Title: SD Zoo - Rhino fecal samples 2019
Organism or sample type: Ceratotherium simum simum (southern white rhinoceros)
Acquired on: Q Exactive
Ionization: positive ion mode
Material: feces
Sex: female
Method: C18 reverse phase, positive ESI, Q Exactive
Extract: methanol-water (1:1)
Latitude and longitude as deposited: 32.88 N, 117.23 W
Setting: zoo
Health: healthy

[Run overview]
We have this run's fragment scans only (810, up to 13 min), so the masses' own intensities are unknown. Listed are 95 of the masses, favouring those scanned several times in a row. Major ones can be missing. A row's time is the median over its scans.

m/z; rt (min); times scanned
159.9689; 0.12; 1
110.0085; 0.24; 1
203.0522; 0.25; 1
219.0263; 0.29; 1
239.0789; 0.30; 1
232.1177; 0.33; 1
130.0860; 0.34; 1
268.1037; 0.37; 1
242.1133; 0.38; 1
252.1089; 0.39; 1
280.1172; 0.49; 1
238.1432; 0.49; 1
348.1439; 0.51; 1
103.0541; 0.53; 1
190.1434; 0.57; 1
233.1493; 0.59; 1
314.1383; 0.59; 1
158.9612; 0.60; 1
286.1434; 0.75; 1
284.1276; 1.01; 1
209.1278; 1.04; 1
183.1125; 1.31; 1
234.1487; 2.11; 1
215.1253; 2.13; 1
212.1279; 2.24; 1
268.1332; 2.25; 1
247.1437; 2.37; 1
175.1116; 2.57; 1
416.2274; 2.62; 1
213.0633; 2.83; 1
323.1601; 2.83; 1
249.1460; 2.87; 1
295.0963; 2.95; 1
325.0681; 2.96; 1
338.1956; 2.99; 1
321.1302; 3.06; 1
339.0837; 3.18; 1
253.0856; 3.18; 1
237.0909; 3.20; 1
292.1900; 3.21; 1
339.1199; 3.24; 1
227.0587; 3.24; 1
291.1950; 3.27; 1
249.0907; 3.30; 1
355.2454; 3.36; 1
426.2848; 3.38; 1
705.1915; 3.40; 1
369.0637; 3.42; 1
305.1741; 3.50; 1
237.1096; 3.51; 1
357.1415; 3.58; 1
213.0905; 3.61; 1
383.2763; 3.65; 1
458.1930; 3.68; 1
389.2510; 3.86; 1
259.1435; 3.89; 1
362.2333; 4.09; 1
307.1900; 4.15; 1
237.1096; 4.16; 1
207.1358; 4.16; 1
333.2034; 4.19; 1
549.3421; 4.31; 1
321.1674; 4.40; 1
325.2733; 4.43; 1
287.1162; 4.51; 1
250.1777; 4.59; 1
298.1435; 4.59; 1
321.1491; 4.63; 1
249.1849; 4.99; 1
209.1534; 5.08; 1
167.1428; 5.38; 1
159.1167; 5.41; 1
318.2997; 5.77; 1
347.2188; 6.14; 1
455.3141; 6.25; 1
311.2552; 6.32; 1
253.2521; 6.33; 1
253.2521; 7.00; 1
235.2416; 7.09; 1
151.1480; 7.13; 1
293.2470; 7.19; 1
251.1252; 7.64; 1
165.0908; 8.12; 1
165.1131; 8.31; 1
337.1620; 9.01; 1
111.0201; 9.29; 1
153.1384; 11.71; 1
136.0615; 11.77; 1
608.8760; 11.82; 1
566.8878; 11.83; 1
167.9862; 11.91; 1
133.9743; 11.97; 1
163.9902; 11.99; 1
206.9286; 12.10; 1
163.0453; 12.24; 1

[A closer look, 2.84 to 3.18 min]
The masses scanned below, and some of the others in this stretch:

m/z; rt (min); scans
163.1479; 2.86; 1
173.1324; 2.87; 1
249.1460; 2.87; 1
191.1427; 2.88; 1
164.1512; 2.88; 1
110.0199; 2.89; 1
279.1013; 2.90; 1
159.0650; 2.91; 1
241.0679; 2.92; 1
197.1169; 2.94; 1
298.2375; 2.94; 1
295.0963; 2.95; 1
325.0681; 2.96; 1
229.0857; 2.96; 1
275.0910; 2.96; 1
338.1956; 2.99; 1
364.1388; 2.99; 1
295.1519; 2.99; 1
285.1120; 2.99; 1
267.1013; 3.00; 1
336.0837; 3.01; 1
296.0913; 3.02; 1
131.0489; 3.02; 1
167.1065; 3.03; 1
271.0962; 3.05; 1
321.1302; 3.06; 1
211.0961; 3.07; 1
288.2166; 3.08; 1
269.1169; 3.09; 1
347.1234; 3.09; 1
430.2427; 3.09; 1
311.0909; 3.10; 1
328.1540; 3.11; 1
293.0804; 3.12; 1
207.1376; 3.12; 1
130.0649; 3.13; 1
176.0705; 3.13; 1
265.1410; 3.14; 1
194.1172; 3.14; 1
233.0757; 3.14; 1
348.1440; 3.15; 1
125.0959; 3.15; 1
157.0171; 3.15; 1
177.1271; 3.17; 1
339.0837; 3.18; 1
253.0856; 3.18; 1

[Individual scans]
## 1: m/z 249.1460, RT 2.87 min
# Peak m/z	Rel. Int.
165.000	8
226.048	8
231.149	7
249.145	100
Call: Ion formula probably C13H22NaO3+. This ion alone may not settle the call.

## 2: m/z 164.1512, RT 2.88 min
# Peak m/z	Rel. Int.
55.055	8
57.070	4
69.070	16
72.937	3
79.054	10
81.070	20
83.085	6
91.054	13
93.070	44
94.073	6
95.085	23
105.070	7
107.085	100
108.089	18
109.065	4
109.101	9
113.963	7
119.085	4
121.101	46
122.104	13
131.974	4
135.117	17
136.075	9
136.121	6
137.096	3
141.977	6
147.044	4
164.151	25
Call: The ion is C12H19+. The selected precursor is its M+1 isotope peak.

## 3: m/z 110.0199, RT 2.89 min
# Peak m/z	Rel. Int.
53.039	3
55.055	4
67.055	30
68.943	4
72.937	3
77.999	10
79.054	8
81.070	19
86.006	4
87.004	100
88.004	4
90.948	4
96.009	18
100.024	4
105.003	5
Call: Likely inorganic or metal-containing ion. A better scan would help confirm this.

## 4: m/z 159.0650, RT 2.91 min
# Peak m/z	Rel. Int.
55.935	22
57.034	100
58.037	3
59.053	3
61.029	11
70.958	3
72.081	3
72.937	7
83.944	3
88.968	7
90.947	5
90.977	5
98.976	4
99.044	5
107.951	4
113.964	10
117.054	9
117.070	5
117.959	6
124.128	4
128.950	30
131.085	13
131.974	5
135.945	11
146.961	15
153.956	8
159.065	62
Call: Ion formula probably C7H11O4+. Possibly formed in the source.
Assigned peaks: 57.034 = C3H5O+ | 61.029 = C2H5O2+ (loss of C5H6O2) | 99.044 = C5H7O2+ (loss of C2H4O2) | 117.054 = C5H9O3+ (loss of C2H2O) | 159.065 = precursor

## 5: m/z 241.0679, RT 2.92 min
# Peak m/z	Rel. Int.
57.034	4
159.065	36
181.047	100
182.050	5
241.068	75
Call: Likely triacetin, CC(=O)OCC(COC(C)=O)OC(C)=O (C9H14O6, [M+Na]+). Class: Glycerolipids.
Candidates for C9H14O6 [M+Na]+, with the chance of each: triacetin, CC(=O)OCC(COC(C)=O)OC(C)=O: 0.90 | none of these: 0.10
Assigned peaks: 57.034 = C3H5O+ | 159.065 = C7H11O4+ (loss of C2H3NaO2) | 181.047 = C7H10NaO4+ (loss of C2H4O2) | 241.068 = precursor

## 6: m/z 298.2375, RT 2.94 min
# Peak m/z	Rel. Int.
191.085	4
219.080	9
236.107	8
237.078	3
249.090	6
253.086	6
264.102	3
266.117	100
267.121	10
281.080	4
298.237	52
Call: Ion formula probably C17H32NO3+. A better scan would help confirm this. Much of the strong signal is not assigned to this ion.

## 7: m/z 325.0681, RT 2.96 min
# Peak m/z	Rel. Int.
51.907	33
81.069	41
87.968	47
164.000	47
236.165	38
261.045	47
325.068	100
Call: Ion formula probably C16H14NaO6+. A better scan would help confirm this.

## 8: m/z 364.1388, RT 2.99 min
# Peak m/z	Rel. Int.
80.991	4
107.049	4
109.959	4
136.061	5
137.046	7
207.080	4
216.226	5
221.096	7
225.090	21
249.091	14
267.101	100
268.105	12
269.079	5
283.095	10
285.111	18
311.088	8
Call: Ion C18H22NO7+, likely [M+NH4]+ of C18H18O7; structure open. A better scan would help confirm this.
Candidates for C18H18O7 [M+NH4]+, with the chance of each: Inumakilactone B, C=CC1OC(=O)C=C2C3(C)C4OC4C(O)C4(C)C(=O)OC(C43)C3OC213: 0.10 | Icacenone, O=C1CC2C(CC3OC(=O)C4C3C23COC4(O)C(O)C3)c2occc21: 0.03 | O=C(O)CCCC1=C(CCCC(=O)O)C(=O)c2c(O)cccc2C1=O: 0.03 | none of these: 0.84
Assigned peaks: 107.049 = C7H7O+ | 207.080 = C15H11O+ | 221.096 = C16H13O+ | 225.090 = C15H13O2+ | 249.091 = C17H13O2+ | 267.101 = C17H15O3+ | 285.111 = C17H17O4+ (loss of CH5NO3)

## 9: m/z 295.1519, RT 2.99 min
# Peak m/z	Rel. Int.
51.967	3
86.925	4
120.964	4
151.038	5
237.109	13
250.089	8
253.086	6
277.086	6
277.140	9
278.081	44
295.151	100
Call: Ion formula probably C14H24NaO5+. A better scan would help confirm this.

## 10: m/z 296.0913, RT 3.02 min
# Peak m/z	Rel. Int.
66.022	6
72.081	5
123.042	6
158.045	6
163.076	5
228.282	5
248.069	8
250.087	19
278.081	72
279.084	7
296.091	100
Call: Ion C17H14NO4+, likely [M+H]+ of C17H13NO4; structure open.
Assigned peaks: 158.045 = C6H8NO4+ | 248.069 = C16H10NO2+ (loss of CH4O2) | 250.087 = C16H12NO2+ (loss of CH2O2) | 278.081 = C17H12NO3+ (loss of H2O) | 296.091 = precursor

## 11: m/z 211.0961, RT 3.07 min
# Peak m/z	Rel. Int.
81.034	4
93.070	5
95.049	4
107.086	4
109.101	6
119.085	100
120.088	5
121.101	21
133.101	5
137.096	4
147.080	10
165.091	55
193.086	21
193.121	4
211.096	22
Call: Ion C11H15O4+, likely [M+H]+ of C11H14O4; structure open.
Assigned peaks: 93.070 = C7H9+ | 107.086 = C8H11+ | 109.101 = C8H13+ | 119.085 = C9H11+ (loss of C2H4O4) | 121.101 = C9H13+ (loss of C2H2O4) | 133.101 = C10H13+ (loss of CH2O4) | 137.096 = C9H13O+ (loss of C2H2O3) | 147.080 = C10H11O+ (loss of CH2O2 + H2O) | 165.091 = C10H13O2+ (loss of CH2O2) | 193.086 = C11H13O3+ (loss of H2O) | 211.096 = precursor

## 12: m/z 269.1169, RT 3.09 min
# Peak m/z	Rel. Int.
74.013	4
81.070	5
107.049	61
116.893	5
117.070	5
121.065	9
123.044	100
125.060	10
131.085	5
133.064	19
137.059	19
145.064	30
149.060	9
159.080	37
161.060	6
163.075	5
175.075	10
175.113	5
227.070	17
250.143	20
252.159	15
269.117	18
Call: Ion C17H17O3+, likely [M+H]+ of C17H16O3; structure open.
Assigned peaks: 81.070 = C6H9+ | 107.049 = C7H7O+ | 117.070 = C9H9+ | 121.065 = C8H9O+ | 123.044 = C7H7O2+ | 125.060 = C7H9O2+ | 131.085 = C10H11+ | 133.064 = C9H9O+ | 137.059 = C8H9O2+ | 145.064 = C10H9O+ | 149.060 = C9H9O2+ | 159.080 = C11H11O+ | 161.060 = C10H9O2+ | 163.075 = C10H11O2+ | 175.075 = C11H11O2+ (loss of C6H6O) | 227.070 = C14H11O3+ (loss of C3H6) | 269.117 = precursor

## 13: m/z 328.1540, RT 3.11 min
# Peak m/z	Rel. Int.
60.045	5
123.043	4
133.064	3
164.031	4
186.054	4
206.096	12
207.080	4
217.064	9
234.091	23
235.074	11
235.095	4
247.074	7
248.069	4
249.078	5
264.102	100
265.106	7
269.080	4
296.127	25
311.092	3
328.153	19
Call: Ion C19H22NO4+, likely [M+H]+ of C19H21NO4; structure open.
Candidates for C19H21NO4 [M+H]+, with the chance of each: COC1C=CC2=CCN3CC(OC)c4cc5c(cc4C23C1)OCO5: 0.44 | none of these: 0.56
Assigned peaks: 60.045 = C2H6NO+ | 123.043 = C7H7O2+ | 206.096 = C15H12N+ | 207.080 = C15H11O+ | 217.064 = C16H9O+ | 234.091 = C16H12NO+ | 235.074 = C16H11O2+ | 264.102 = C17H14NO2+ | 269.080 = C16H13O4+ (loss of C3H9N) | 296.127 = C18H18NO3+ (loss of CH4O) | 328.153 = precursor

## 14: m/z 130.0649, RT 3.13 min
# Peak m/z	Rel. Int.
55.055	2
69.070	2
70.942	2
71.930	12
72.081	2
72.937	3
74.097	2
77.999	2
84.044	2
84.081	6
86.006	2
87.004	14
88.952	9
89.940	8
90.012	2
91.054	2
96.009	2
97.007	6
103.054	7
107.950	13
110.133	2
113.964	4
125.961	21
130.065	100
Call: Ion formula probably C9H8N+. Possibly formed in the source.

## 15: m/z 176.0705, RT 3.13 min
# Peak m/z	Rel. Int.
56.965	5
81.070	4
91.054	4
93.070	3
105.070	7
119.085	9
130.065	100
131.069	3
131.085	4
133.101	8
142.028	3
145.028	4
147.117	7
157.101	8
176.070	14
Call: Tentatively Indole-3-acetic acid, O=C(O)Cc1c[nH]c2ccccc12 (C10H9NO2, [M+H]+). Class: Indoles and derivatives.
Candidates for C10H9NO2 [M+H]+, with the chance of each: Indole-3-acetic acid, O=C(O)Cc1c[nH]c2ccccc12: 0.59 | none of these: 0.41
Assigned peaks: 91.054 = C7H7+ (loss of C3H3NO2) | 105.070 = C8H9+ (loss of C2HNO2) | 130.065 = C9H8N+ (loss of CH2O2) | 145.028 = C9H5O2+ (loss of CH5N) | 176.070 = precursor

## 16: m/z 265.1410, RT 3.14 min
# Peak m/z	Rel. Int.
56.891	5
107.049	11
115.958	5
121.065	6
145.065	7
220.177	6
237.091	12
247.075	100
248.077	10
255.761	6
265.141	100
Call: No formula scored well. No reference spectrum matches.

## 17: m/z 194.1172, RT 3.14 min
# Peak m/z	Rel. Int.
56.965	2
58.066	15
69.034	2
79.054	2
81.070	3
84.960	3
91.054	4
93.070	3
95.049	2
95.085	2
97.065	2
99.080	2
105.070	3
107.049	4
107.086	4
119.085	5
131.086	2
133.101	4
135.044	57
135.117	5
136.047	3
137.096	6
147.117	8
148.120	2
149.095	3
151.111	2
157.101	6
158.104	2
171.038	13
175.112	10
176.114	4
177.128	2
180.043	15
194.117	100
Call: Ion C11H16NO2+, likely [M+H]+ of C11H15NO2; structure open.
Assigned peaks: 58.066 = C3H8N+ | 81.070 = C6H9+ | 91.054 = C7H7+ | 93.070 = C7H9+ | 95.085 = C7H11+ (loss of C4H5NO2) | 105.070 = C8H9+ (loss of C3H7NO2) | 107.049 = C7H7O+ (loss of C4H9NO) | 107.086 = C8H11+ (loss of C3H5NO2) | 119.085 = C9H11+ (loss of C2H5NO2) | 133.101 = C10H13+ (loss of CH3NO2) | 135.044 = C8H7O2+ (loss of C3H9N) | 135.117 = C10H15+ (loss of CHNO2) | 137.096 = C9H13O+ (loss of C2H3NO) | 149.095 = C10H13O+ (loss of CH3NO) | 151.111 = C10H15O+ (loss of HNCO) | 194.117 = precursor

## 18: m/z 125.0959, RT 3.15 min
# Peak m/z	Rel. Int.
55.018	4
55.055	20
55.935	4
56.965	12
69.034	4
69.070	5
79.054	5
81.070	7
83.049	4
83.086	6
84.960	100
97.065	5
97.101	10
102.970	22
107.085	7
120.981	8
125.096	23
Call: Ion C8H13O+, likely [M+H]+ of C8H12O; structure open. Much of the strong signal is not assigned to this ion.

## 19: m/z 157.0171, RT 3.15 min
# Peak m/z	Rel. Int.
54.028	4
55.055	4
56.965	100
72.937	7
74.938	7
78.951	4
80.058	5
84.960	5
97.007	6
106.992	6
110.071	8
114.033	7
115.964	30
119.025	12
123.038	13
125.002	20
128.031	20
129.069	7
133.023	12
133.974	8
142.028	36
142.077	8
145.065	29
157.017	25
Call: Likely inorganic or metal-containing ion. A better scan would help confirm this.

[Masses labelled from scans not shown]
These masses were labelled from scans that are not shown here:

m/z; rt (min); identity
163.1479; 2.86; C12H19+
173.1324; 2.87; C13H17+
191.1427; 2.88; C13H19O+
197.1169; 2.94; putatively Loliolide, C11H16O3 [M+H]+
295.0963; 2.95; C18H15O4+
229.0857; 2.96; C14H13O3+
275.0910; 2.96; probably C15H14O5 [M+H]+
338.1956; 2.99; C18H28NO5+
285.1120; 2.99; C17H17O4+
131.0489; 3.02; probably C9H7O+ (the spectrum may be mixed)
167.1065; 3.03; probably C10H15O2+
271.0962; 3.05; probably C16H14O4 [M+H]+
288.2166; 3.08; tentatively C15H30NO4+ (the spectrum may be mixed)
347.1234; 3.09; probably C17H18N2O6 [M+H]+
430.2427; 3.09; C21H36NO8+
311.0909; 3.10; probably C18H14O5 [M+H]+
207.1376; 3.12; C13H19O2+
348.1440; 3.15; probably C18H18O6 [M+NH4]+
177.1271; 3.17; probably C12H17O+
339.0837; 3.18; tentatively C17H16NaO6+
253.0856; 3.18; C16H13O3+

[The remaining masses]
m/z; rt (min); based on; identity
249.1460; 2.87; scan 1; tentatively C13H22NaO3+
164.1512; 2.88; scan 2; perhaps an isotope peak of C12H19+
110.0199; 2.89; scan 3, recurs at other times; probably an inorganic or metal-containing ion (perhaps background, or a peak's tail)
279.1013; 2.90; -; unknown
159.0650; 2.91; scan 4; tentatively C7H11O4+
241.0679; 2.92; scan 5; likely triacetin, C9H14O6 [M+Na]+
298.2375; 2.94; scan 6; tentatively C17H32NO3+ (the spectrum may be mixed)
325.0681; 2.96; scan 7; tentatively C16H14NaO6+
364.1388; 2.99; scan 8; probably C18H18O7 [M+NH4]+
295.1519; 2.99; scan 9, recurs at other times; tentatively C14H24NaO5+ (perhaps background, or a peak's tail)
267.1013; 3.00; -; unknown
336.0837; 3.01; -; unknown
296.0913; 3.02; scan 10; probably C17H13NO4 [M+H]+
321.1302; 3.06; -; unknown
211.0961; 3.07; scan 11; probably C11H14O4 [M+H]+
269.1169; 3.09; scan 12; probably C17H16O3 [M+H]+
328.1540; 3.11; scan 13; probably C19H21NO4 [M+H]+
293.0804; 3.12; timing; probably [M+H-H2O]+ of the molecule that gives 311.0909 (C18H14O5)
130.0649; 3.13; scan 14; tentatively C9H8N+
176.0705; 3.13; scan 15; tentatively Indole-3-acetic acid, C10H9NO2 [M+H]+
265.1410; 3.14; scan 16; unknown
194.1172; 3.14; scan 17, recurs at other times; probably C11H15NO2 [M+H]+ (perhaps background, or a peak's tail)
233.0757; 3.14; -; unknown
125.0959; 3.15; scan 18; probably C8H12O [M+H]+ (the spectrum may be mixed)
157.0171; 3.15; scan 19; probably an inorganic or metal-containing ion

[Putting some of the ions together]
- At 3.10 min, 2 masses probably come from one molecule, C18H14O5: 311.0909 [M+H]+ and 293.0804 [M+H-H2O]+.